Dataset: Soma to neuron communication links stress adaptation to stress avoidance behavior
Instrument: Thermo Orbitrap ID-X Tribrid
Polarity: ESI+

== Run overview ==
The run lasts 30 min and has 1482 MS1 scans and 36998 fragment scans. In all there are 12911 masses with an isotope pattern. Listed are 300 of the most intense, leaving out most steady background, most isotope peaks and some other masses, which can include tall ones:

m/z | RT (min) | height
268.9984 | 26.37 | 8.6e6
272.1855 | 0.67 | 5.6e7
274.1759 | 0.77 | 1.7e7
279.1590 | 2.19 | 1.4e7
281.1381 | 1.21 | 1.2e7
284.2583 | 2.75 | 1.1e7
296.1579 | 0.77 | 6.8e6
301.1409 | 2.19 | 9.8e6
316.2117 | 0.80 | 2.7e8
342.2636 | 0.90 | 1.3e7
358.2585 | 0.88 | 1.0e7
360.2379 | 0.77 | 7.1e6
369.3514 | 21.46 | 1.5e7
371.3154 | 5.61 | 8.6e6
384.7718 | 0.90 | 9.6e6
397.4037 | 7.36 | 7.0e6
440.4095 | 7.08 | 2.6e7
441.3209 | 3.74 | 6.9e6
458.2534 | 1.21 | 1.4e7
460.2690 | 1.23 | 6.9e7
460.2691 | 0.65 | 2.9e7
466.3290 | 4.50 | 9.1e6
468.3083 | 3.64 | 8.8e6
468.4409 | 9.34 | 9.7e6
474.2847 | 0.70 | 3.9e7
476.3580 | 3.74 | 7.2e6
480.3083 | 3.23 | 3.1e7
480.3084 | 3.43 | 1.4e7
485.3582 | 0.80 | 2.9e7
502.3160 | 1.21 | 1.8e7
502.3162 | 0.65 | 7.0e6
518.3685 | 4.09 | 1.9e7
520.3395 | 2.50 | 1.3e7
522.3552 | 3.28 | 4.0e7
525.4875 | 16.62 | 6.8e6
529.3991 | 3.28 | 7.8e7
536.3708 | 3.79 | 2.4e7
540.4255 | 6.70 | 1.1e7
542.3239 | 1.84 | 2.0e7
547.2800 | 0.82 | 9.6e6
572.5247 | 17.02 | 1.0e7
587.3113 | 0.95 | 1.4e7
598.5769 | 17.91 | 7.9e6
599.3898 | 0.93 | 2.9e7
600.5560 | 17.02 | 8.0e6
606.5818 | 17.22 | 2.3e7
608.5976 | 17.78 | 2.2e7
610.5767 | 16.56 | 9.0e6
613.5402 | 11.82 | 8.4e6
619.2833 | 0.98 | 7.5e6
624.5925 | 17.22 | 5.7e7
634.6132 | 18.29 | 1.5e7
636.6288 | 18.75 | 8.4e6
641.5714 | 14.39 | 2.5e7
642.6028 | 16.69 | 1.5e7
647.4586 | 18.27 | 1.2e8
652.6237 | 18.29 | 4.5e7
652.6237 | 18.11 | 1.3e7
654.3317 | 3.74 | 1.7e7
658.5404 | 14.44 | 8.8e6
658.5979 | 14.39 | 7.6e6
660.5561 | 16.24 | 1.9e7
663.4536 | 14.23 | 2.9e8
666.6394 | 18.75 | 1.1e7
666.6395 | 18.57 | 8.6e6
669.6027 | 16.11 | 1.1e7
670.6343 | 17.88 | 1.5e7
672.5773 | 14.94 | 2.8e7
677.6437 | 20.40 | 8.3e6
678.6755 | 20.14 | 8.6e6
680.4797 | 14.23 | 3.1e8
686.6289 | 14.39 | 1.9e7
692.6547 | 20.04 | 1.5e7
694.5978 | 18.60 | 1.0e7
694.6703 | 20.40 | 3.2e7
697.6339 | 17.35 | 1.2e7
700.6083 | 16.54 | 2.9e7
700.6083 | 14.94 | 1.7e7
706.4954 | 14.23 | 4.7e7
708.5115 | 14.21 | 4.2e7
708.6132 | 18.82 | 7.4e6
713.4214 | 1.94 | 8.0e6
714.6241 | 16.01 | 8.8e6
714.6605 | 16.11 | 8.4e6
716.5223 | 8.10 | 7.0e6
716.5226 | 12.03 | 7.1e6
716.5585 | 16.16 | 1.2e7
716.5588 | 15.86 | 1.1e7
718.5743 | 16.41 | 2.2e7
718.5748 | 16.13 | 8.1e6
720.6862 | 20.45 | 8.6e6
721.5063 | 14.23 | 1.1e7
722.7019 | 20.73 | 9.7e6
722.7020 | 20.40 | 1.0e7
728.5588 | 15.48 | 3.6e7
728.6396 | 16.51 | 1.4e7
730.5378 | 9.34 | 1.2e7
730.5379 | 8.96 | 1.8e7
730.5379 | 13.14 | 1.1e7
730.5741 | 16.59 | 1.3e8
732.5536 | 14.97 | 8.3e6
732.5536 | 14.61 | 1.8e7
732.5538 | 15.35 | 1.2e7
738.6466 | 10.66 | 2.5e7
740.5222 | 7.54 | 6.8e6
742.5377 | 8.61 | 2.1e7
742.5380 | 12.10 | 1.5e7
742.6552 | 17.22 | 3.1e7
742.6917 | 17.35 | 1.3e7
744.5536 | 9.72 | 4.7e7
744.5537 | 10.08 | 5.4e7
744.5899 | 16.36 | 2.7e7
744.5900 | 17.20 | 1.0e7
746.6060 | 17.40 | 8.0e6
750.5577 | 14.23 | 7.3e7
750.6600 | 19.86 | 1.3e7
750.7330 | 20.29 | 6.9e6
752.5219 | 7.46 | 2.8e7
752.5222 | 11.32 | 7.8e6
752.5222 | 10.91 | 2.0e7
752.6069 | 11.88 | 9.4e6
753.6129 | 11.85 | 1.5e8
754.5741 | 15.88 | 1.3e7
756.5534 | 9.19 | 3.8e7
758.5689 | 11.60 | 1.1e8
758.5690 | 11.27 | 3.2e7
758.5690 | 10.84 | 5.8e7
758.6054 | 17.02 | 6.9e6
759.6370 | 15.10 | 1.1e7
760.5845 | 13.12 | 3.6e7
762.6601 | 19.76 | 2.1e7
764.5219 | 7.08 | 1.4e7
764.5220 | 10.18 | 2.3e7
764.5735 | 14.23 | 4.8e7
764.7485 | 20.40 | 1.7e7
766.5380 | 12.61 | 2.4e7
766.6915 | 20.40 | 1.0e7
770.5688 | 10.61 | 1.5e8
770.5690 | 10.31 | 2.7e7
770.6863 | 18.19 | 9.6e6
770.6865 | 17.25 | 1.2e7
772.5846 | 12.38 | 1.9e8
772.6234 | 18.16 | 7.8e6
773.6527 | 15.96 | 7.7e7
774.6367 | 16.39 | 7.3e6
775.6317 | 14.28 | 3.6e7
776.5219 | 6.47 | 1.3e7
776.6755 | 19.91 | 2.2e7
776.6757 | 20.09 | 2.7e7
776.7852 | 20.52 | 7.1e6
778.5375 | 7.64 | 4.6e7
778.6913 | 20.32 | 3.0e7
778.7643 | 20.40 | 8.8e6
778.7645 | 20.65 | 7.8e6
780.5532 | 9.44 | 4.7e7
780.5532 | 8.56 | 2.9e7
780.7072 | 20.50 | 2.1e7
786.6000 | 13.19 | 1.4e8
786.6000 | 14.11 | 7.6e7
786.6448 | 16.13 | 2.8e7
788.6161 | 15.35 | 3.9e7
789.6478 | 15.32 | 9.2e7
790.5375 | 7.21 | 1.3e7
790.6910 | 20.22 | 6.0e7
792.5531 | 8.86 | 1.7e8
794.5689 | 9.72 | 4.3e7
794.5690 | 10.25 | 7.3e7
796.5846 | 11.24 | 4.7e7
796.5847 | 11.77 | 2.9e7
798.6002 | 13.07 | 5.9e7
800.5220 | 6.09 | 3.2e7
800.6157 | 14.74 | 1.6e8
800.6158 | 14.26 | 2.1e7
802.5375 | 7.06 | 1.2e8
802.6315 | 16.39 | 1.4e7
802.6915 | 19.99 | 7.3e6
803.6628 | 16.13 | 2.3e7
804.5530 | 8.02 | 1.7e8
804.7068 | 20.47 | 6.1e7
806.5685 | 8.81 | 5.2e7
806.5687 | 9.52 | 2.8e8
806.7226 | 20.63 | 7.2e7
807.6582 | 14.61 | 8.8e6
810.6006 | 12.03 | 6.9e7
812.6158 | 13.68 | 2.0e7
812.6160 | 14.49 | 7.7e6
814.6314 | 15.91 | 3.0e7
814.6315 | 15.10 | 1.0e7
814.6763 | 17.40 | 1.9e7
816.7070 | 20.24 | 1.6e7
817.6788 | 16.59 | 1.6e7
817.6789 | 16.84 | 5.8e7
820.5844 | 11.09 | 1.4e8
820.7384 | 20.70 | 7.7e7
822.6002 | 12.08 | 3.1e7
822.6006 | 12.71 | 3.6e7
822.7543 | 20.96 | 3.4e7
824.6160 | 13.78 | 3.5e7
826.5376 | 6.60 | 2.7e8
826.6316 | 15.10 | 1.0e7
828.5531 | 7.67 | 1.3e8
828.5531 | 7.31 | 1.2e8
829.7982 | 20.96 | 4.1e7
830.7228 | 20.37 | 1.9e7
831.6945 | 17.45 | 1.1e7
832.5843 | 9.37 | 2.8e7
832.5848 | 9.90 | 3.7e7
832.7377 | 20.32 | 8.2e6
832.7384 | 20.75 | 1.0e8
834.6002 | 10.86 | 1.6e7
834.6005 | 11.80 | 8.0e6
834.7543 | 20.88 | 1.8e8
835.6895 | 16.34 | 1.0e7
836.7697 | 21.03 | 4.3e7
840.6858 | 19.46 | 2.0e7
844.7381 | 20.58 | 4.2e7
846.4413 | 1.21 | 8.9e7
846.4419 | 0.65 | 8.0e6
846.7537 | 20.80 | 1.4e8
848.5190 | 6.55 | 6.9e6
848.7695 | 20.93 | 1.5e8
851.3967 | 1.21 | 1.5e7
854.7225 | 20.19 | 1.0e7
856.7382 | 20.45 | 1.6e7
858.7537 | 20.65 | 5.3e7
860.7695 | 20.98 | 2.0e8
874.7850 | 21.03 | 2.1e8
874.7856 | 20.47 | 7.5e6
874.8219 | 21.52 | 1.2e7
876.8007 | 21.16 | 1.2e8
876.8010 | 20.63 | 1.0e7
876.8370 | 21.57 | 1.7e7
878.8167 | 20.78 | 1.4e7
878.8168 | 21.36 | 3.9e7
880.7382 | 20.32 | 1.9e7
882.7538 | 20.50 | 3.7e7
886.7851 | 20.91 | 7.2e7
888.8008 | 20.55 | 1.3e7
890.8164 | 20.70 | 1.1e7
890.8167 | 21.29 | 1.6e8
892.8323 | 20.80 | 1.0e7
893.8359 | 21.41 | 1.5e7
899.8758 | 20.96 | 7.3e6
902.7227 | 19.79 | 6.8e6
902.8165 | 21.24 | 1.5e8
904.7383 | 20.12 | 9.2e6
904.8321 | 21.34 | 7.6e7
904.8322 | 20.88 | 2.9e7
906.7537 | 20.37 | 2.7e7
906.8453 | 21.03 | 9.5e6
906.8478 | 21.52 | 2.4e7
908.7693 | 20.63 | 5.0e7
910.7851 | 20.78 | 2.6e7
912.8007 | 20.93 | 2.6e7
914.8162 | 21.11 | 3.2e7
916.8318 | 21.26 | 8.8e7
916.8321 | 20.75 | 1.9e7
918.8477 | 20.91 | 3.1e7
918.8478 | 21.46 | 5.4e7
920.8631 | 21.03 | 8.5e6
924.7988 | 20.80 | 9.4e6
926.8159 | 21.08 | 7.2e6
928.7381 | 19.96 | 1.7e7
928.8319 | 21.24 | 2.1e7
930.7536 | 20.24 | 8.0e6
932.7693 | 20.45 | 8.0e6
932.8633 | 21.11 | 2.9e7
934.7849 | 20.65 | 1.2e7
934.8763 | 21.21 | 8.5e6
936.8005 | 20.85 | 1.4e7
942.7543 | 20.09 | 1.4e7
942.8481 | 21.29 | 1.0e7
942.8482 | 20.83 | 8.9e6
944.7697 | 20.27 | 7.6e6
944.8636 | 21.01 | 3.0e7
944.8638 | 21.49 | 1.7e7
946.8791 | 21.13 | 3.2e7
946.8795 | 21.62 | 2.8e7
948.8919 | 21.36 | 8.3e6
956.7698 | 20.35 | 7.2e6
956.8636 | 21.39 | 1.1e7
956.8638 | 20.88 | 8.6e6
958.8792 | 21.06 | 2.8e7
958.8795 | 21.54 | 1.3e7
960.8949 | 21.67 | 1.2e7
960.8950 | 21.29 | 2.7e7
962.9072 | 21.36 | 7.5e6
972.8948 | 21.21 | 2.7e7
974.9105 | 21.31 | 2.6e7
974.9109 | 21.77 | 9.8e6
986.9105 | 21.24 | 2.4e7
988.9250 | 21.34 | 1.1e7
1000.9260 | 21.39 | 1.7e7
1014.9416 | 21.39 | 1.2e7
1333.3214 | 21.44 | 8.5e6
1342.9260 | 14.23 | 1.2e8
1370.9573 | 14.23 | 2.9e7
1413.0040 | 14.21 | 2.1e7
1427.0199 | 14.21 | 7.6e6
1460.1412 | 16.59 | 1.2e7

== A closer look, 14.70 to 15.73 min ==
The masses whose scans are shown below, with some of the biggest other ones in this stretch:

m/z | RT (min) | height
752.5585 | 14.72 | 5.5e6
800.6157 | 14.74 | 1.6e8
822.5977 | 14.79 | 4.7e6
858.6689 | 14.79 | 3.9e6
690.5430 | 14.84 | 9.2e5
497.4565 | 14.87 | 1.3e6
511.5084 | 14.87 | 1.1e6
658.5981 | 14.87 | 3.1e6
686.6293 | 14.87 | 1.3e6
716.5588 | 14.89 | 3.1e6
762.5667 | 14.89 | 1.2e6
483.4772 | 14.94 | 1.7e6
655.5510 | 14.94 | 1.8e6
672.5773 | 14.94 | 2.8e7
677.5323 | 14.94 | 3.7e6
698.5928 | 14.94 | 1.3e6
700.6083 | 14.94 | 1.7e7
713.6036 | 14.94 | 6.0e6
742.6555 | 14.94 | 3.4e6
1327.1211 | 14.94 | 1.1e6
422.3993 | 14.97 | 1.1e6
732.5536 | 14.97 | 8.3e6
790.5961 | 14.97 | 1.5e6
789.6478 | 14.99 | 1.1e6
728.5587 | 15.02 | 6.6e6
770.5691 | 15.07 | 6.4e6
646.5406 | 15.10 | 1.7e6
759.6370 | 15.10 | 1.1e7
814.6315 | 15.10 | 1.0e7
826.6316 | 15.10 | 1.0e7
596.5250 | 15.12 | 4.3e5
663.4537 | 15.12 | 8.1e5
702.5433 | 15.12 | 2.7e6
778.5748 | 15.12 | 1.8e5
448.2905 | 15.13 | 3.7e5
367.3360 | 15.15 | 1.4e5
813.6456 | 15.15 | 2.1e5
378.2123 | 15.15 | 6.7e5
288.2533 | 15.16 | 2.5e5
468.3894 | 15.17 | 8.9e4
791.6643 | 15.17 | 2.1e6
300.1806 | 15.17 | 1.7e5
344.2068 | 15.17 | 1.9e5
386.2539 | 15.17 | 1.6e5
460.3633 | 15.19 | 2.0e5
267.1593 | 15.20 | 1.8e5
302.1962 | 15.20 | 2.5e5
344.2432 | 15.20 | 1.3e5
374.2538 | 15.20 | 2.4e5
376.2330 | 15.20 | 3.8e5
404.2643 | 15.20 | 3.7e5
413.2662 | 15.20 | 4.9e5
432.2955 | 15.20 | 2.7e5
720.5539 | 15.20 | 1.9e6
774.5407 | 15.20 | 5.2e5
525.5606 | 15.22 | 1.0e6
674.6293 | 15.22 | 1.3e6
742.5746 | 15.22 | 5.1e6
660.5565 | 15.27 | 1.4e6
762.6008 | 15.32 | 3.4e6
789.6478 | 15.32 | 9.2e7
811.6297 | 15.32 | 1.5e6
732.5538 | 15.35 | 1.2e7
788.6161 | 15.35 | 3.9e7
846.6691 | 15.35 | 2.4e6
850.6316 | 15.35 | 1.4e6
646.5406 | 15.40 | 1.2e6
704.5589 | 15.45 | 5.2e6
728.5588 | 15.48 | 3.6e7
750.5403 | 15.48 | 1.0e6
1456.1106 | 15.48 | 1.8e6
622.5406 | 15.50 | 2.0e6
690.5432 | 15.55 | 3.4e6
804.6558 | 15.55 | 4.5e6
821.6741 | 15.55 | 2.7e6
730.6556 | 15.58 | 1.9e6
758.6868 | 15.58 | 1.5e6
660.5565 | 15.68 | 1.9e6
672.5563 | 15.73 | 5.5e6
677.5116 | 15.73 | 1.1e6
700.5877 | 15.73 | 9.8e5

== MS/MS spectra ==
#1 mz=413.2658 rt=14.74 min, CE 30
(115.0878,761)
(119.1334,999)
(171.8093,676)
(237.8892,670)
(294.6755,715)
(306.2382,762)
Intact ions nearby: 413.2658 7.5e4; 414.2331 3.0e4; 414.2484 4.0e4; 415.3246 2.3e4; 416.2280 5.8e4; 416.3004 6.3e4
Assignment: Best ion formula, uncertain: C24H38NaO4+. This scan alone may not settle the call. Some main peaks are unassigned, so the spectrum may be mixed.

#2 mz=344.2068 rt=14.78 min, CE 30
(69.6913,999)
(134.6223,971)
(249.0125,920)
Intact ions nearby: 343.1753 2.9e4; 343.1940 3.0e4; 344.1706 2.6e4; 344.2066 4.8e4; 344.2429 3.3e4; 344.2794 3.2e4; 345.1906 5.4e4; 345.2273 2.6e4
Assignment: Best ion formula, uncertain: C17H30NO6+. This ion alone may not settle the call. Some main peaks are unassigned, so the spectrum may be mixed. The spectrum may be mixed.

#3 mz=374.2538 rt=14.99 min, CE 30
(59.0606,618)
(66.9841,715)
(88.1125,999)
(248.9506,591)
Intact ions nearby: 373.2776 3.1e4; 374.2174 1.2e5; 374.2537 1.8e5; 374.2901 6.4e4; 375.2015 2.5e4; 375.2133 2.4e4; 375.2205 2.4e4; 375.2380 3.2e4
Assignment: Best ion formula, uncertain: C19H36NO6+. This scan alone may not settle the call. Some main peaks are unassigned, so the spectrum may be mixed. The spectrum may be mixed.

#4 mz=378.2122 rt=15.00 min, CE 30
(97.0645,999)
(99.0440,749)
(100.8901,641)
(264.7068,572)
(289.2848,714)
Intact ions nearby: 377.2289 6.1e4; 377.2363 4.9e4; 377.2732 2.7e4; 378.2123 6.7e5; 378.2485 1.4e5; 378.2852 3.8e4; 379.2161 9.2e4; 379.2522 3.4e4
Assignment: Ion formula C17H32NO8+; adduct and structure open. This scan alone may not settle the call. Some main peaks are unassigned, so the spectrum may be mixed.

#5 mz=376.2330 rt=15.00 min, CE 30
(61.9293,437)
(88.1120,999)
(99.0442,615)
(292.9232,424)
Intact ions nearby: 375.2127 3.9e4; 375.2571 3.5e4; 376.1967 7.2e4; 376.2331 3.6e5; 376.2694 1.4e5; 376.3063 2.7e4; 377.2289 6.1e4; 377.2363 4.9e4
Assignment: Best ion formula, uncertain: C18H34NO7+. This ion alone may not settle the call.

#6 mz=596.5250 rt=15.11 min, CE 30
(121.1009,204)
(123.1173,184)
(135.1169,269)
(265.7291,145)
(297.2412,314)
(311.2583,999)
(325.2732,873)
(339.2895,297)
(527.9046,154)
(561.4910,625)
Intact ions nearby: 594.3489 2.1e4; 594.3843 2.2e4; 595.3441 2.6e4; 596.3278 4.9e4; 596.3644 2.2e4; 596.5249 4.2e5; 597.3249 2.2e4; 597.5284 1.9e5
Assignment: Likely formula C36H66O5 ([M+NH4]+, ion C36H70NO5+). Likely class: Glycerolipids.

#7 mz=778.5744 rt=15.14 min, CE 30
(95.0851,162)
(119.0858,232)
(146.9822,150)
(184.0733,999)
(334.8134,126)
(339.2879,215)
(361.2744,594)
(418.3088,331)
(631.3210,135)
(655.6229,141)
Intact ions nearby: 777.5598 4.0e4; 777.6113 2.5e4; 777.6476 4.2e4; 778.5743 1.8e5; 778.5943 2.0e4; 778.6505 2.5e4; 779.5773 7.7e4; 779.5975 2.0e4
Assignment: Fragment formulas: 418.3088 C29H40NO+, 339.2879 C21H39O3+, 184.0733 C5H15NO4P+, 119.0858 C9H11+. Ion formula C45H81NO7P+; adduct and structure open. Likely class: Glycerophospholipids.

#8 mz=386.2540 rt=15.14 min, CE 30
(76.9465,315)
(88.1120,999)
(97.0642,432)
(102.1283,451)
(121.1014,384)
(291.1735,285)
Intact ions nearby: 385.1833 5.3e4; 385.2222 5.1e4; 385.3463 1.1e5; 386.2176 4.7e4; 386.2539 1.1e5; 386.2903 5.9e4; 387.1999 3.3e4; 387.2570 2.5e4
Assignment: Best ion formula, uncertain: C20H36NO6+. This scan alone may not settle the call. The spectrum may be mixed.

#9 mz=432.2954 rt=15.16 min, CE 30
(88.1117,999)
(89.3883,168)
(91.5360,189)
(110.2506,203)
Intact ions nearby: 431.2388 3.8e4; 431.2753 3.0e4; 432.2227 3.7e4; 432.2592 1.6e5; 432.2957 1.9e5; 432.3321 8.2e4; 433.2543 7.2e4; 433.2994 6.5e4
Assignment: Best ion formula, uncertain: C22H42NO7+. This scan alone may not settle the call. The spectrum may be mixed.

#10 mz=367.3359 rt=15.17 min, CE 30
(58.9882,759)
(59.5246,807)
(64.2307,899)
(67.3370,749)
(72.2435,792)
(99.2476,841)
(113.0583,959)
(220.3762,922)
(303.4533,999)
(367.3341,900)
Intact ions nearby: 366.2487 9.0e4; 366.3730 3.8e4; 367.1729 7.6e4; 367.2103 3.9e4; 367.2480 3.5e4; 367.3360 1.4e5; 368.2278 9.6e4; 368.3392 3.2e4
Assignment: Best ion formula, uncertain: C27H43+. This scan alone may not settle the call. Some main peaks are unassigned, so the spectrum may be mixed. The spectrum may be mixed.

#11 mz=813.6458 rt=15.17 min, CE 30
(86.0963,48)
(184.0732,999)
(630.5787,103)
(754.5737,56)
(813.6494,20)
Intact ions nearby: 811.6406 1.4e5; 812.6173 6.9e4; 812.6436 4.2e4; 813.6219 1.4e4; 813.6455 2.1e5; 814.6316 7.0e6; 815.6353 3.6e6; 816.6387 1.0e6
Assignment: Best ion formula, uncertain: C44H91N2NaO7P+.

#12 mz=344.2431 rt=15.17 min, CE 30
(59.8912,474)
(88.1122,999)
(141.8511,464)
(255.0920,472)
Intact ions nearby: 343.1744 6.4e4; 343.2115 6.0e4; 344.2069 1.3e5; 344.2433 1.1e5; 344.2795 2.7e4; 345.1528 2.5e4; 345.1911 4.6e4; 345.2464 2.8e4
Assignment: Best ion formula, uncertain: C18H34NO5+. This scan alone may not settle the call. Some main peaks are unassigned, so the spectrum may be mixed. The spectrum may be mixed.

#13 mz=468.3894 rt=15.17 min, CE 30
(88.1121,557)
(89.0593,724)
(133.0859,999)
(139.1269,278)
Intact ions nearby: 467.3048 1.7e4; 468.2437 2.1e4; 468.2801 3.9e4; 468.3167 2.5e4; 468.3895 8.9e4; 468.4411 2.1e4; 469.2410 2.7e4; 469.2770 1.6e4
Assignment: Best ion formula, uncertain: C24H54NO7+. This scan alone may not settle the call. The spectrum may be mixed.

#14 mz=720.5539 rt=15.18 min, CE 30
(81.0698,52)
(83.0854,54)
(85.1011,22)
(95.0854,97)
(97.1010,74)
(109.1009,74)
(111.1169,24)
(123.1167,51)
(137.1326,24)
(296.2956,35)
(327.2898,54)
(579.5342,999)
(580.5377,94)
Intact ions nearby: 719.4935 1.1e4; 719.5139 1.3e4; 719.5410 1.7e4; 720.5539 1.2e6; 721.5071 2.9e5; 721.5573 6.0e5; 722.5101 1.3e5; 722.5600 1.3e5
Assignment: Fragments are those of a phosphatidylethanolamine. Mass fits PE 34:0, C39H78NO8P, as [M+H]+.

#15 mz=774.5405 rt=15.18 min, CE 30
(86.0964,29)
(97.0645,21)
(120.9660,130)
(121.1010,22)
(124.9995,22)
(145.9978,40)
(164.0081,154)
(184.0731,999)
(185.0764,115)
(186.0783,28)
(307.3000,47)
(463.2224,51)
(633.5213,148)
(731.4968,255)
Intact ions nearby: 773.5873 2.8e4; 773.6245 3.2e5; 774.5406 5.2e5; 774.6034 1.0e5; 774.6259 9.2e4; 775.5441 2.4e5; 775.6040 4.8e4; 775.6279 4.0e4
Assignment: Ion formula C43H78NNaO7P+; adduct and structure open. Likely class: Glycerophospholipids. This ion alone may not settle the call.

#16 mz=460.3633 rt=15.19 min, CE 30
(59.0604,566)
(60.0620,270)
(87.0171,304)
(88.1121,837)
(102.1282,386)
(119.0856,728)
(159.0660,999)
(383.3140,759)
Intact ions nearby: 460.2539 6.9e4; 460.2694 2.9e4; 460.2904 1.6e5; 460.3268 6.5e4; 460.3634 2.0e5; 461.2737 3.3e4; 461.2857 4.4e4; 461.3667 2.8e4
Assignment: Fragments: 383.3140 C23H43O4+, 119.0856 C9H11+. Ion formula C25H50NO6+; adduct and structure open. The spectrum may be mixed.

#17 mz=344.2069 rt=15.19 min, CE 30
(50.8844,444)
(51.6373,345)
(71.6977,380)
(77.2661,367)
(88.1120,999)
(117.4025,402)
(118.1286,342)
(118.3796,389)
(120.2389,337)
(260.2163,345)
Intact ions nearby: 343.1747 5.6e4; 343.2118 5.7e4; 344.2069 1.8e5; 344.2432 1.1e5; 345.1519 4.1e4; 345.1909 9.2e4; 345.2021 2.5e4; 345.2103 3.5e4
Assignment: Best ion formula, uncertain: C17H30NO6+. This ion alone may not settle the call. Some main peaks are unassigned, so the spectrum may be mixed.

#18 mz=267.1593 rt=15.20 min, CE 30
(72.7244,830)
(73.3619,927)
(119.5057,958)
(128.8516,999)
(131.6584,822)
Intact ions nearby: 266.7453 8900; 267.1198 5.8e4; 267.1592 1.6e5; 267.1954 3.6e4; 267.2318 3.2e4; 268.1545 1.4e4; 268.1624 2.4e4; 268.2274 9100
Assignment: Best ion formula, uncertain: C15H23O4+. This scan alone may not settle the call. Some main peaks are unassigned, so the spectrum may be mixed.

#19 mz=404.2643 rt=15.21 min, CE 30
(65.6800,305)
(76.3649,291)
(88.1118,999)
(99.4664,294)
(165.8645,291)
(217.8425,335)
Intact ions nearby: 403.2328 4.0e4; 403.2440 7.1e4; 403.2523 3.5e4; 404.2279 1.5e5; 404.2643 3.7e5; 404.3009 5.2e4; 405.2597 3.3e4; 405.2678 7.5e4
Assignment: Best ion formula, uncertain: C20H38NO7+. This ion alone may not settle the call. Some main peaks are unassigned, so the spectrum may be mixed.

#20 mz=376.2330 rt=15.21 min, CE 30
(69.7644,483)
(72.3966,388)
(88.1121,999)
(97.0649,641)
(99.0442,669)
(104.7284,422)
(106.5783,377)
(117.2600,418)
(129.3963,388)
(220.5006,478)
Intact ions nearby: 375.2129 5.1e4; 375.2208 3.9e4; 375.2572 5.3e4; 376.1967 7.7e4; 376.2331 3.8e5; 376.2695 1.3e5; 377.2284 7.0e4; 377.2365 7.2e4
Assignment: Best ion formula, uncertain: C18H34NO7+. This ion alone may not settle the call. Some main peaks are unassigned, so the spectrum may be mixed.

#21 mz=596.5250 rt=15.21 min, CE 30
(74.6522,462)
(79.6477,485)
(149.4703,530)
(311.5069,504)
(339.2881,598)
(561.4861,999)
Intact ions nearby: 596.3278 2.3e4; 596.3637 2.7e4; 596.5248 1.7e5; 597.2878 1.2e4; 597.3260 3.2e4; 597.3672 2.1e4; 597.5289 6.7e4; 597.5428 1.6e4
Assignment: Precursor loses H2O + NH3 to 561.4861. Ion formula C36H70NO5+; adduct and structure open. This scan alone may not settle the call. Some main peaks are unassigned, so the spectrum may be mixed.

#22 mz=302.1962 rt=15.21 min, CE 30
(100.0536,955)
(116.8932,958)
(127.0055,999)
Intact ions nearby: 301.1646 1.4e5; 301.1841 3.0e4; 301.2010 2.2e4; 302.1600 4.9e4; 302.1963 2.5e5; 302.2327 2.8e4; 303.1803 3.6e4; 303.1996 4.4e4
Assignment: Best ion formula, uncertain: C15H28NO5+. This scan alone may not settle the call. Some main peaks are unassigned, so the spectrum may be mixed.

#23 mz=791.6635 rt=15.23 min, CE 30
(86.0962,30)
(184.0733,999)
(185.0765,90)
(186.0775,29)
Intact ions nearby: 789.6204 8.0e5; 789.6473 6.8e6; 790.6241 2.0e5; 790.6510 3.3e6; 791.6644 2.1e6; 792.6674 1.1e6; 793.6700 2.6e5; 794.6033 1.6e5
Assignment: Best ion formula, uncertain: C44H92N2O7P+.

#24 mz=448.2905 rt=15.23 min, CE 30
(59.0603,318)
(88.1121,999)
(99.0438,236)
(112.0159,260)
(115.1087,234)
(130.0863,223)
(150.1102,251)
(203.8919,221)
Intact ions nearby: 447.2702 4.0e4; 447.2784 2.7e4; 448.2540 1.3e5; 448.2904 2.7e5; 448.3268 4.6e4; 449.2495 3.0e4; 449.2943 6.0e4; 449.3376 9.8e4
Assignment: Small ions: 130.0863 C6H12NO2+, 99.0438 C5H7O2+, 88.1121 C5H14N+, 59.0603 C2H7N2+. No formula scored well. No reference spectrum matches.

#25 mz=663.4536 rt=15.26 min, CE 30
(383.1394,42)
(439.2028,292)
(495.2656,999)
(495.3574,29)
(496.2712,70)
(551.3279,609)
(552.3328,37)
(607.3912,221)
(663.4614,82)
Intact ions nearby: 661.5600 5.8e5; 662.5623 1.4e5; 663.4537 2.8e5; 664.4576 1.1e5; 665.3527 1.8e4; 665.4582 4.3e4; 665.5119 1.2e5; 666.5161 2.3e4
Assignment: Neutral formula C42H63O4P ([M+H]+); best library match Tris(2,4-di-tert-butylphenyl)phosphate, SMILES CC(C)(C)c1ccc(OP(=O)(Oc2ccc(C(C)(C)C)cc2C(C)(C)C)Oc2ccc(C(C)(C)C)cc2C(C)(C)C)c(C(C)(C)C)c1. Compound class: Organic acids and derivatives / Organic phosphoric acids and derivatives.

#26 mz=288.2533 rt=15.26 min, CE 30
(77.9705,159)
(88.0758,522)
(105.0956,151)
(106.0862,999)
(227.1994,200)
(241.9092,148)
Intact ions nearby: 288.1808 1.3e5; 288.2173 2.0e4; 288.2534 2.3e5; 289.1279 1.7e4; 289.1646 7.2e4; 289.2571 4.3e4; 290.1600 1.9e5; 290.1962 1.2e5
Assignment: [M+H]+ of C16H33NO3: Lauryl diethanolamide, CCCCCCCCCCCC(=O)N(CCO)CCO, or an isomer much like it. Likely class: Fatty Acyls.
Ranked candidates for C16H33NO3 [M+H]+:
- Lauryl diethanolamide, CCCCCCCCCCCC(=O)N(CCO)CCO 0.16
- something else 0.84

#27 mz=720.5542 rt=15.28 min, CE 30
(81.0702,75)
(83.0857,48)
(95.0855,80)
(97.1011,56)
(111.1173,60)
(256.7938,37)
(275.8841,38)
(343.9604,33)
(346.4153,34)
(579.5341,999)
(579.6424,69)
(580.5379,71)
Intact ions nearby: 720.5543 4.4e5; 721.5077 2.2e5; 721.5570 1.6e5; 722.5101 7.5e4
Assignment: Lipid: PE 34:0 (C39H78NO8P, [M+H]+).

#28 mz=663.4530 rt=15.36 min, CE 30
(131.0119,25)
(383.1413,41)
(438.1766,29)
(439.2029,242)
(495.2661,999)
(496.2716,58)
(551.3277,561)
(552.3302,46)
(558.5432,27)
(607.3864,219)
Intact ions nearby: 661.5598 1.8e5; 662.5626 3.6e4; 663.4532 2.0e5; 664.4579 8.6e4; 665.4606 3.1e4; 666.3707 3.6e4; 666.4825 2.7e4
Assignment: Assigned product ions: 551.3277 C34H48O4P+, 495.2661 C30H40O4P+, 439.2029 C26H32O4P+. Neutral formula C42H63O4P ([M+H]+); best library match Tris(2,4-di-tert-butylphenyl)phosphate, SMILES CC(C)(C)c1ccc(OP(=O)(Oc2ccc(C(C)(C)C)cc2C(C)(C)C)Oc2ccc(C(C)(C)C)cc2C(C)(C)C)c(C(C)(C)C)c1. Belongs to Organic acids and derivatives / Organic phosphoric acids and derivatives.

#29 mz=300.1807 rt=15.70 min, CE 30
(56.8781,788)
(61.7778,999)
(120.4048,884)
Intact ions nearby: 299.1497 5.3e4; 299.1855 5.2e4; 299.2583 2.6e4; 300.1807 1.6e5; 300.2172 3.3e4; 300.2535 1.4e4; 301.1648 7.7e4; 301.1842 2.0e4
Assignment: Best ion formula, uncertain: C15H26NO5+. This scan alone may not settle the call. Some main peaks are unassigned, so the spectrum may be mixed.

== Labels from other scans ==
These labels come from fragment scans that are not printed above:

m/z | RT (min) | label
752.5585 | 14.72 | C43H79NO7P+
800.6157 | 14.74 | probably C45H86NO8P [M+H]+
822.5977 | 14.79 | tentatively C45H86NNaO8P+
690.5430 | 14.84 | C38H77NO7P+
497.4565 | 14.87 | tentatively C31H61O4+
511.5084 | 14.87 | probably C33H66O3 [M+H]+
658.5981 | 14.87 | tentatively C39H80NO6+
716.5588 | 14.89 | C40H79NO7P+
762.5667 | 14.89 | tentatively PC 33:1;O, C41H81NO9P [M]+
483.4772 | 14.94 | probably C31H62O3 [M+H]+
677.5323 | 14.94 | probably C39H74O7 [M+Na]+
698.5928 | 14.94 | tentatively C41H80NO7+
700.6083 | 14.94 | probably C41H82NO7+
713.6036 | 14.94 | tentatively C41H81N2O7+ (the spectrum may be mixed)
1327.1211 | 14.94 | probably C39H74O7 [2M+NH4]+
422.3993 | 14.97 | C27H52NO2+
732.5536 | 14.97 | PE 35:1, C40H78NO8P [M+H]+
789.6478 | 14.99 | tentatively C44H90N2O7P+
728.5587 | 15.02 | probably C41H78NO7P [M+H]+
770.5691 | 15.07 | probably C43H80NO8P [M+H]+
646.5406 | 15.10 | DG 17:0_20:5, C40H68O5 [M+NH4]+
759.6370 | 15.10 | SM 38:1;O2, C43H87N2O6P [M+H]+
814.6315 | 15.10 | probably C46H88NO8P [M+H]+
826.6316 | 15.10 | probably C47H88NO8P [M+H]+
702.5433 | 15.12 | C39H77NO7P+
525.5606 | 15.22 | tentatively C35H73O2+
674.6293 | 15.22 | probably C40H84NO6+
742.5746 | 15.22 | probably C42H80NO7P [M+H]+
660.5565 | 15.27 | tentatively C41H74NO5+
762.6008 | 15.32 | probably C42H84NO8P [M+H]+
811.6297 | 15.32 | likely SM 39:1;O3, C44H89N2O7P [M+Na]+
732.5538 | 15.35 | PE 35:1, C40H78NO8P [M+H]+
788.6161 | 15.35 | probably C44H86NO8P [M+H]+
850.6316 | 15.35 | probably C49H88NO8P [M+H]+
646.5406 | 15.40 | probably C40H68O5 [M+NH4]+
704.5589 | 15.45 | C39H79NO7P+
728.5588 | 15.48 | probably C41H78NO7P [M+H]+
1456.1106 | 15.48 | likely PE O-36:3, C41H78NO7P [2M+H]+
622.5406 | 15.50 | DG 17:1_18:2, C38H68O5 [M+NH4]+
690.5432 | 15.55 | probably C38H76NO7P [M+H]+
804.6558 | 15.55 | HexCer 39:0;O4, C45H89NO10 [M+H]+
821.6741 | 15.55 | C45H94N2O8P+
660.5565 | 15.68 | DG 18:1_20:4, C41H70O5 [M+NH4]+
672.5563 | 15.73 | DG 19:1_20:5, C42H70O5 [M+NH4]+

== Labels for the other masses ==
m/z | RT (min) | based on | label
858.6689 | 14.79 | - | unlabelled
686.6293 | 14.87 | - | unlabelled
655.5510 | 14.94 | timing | probably [M+H]+ of the molecule that gives 677.5323 (C39H74O7)
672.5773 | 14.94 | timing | probably [M+NH4]+ of the molecule that gives 677.5323 (C39H74O7)
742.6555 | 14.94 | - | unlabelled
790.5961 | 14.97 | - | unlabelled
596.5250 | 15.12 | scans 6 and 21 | probably C36H66O5 [M+NH4]+
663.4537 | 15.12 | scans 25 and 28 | putatively Tris(2,4-di-tert-butylphenyl)phosphate, C42H63O4P [M+H]+, usually a lab contaminant
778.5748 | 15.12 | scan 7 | C45H81NO7P+
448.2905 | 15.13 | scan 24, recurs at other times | unlabelled (perhaps background, or a peak's tail)
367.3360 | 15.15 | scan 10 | tentatively C27H43+ (the spectrum may be mixed)
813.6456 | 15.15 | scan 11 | tentatively C44H91N2NaO7P+
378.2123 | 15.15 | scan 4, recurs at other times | probably C17H32NO8+ (the spectrum may be mixed) (perhaps background, or a peak's tail)
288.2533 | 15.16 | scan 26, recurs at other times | Lauryl diethanolamide or an isomer, C16H33NO3 [M+H]+, usually a lab contaminant (perhaps background, or a peak's tail)
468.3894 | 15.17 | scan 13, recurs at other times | tentatively C24H54NO7+ (the spectrum may be mixed) (perhaps background, or a peak's tail)
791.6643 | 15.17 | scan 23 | tentatively C44H92N2O7P+
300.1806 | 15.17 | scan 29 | tentatively C15H26NO5+ (the spectrum may be mixed)
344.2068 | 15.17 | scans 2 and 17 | tentatively C17H30NO6+ (the spectrum may be mixed)
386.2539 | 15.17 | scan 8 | tentatively C20H36NO6+ (the spectrum may be mixed)
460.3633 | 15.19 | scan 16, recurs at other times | C25H50NO6+ (the spectrum may be mixed) (perhaps background, or a peak's tail)
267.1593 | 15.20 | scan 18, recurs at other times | tentatively C15H23O4+ (the spectrum may be mixed) (perhaps background, or a peak's tail)
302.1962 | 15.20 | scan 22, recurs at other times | tentatively C15H28NO5+ (the spectrum may be mixed) (perhaps background, or a peak's tail)
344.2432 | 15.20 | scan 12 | tentatively C18H34NO5+ (the spectrum may be mixed)
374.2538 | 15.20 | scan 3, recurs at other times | tentatively C19H36NO6+ (the spectrum may be mixed) (perhaps background, or a peak's tail)
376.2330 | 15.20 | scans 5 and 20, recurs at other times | tentatively C18H34NO7+ (perhaps background, or a peak's tail)
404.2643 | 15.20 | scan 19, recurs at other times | tentatively C20H38NO7+ (the spectrum may be mixed) (perhaps background, or a peak's tail)
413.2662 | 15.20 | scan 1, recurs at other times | tentatively C24H38NaO4+ (the spectrum may be mixed) (perhaps background, or a peak's tail)
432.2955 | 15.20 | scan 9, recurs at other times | tentatively C22H42NO7+ (the spectrum may be mixed) (perhaps background, or a peak's tail)
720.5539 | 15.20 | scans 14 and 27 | PE 34:0, C39H78NO8P [M+H]+
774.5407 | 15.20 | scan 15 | probably C43H78NNaO7P+
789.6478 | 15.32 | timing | probably [M+H]+ of the molecule that gives 811.6297 (likely SM 39:1;O3)
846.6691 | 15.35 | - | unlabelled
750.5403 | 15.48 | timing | probably [M+Na]+ of the molecule that gives 728.5588 (C41H78NO7P)
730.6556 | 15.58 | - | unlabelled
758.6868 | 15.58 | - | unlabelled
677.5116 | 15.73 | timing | probably [M+Na]+ of the molecule that gives 672.5563 (DG 19:1_20:5)
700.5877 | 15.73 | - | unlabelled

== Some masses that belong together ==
- At 14.94 min, 3 masses probably come from one molecule, C39H74O7: 677.5323 [M+Na]+, 655.5510 [M+H]+ and 672.5773 [M+NH4]+.
- At 15.32 min, 2 masses probably come from one molecule, likely SM 39:1;O3 (C44H89N2O7P): 811.6297 [M+Na]+ and 789.6478 [M+H]+.
- At 15.48 min, 2 masses probably come from one molecule, C41H78NO7P: 728.5588 [M+H]+ and 750.5403 [M+Na]+.
- At 15.73 min, 2 masses probably come from one molecule, DG 19:1_20:5 (C42H70O5): 672.5563 [M+NH4]+ and 677.5116 [M+Na]+.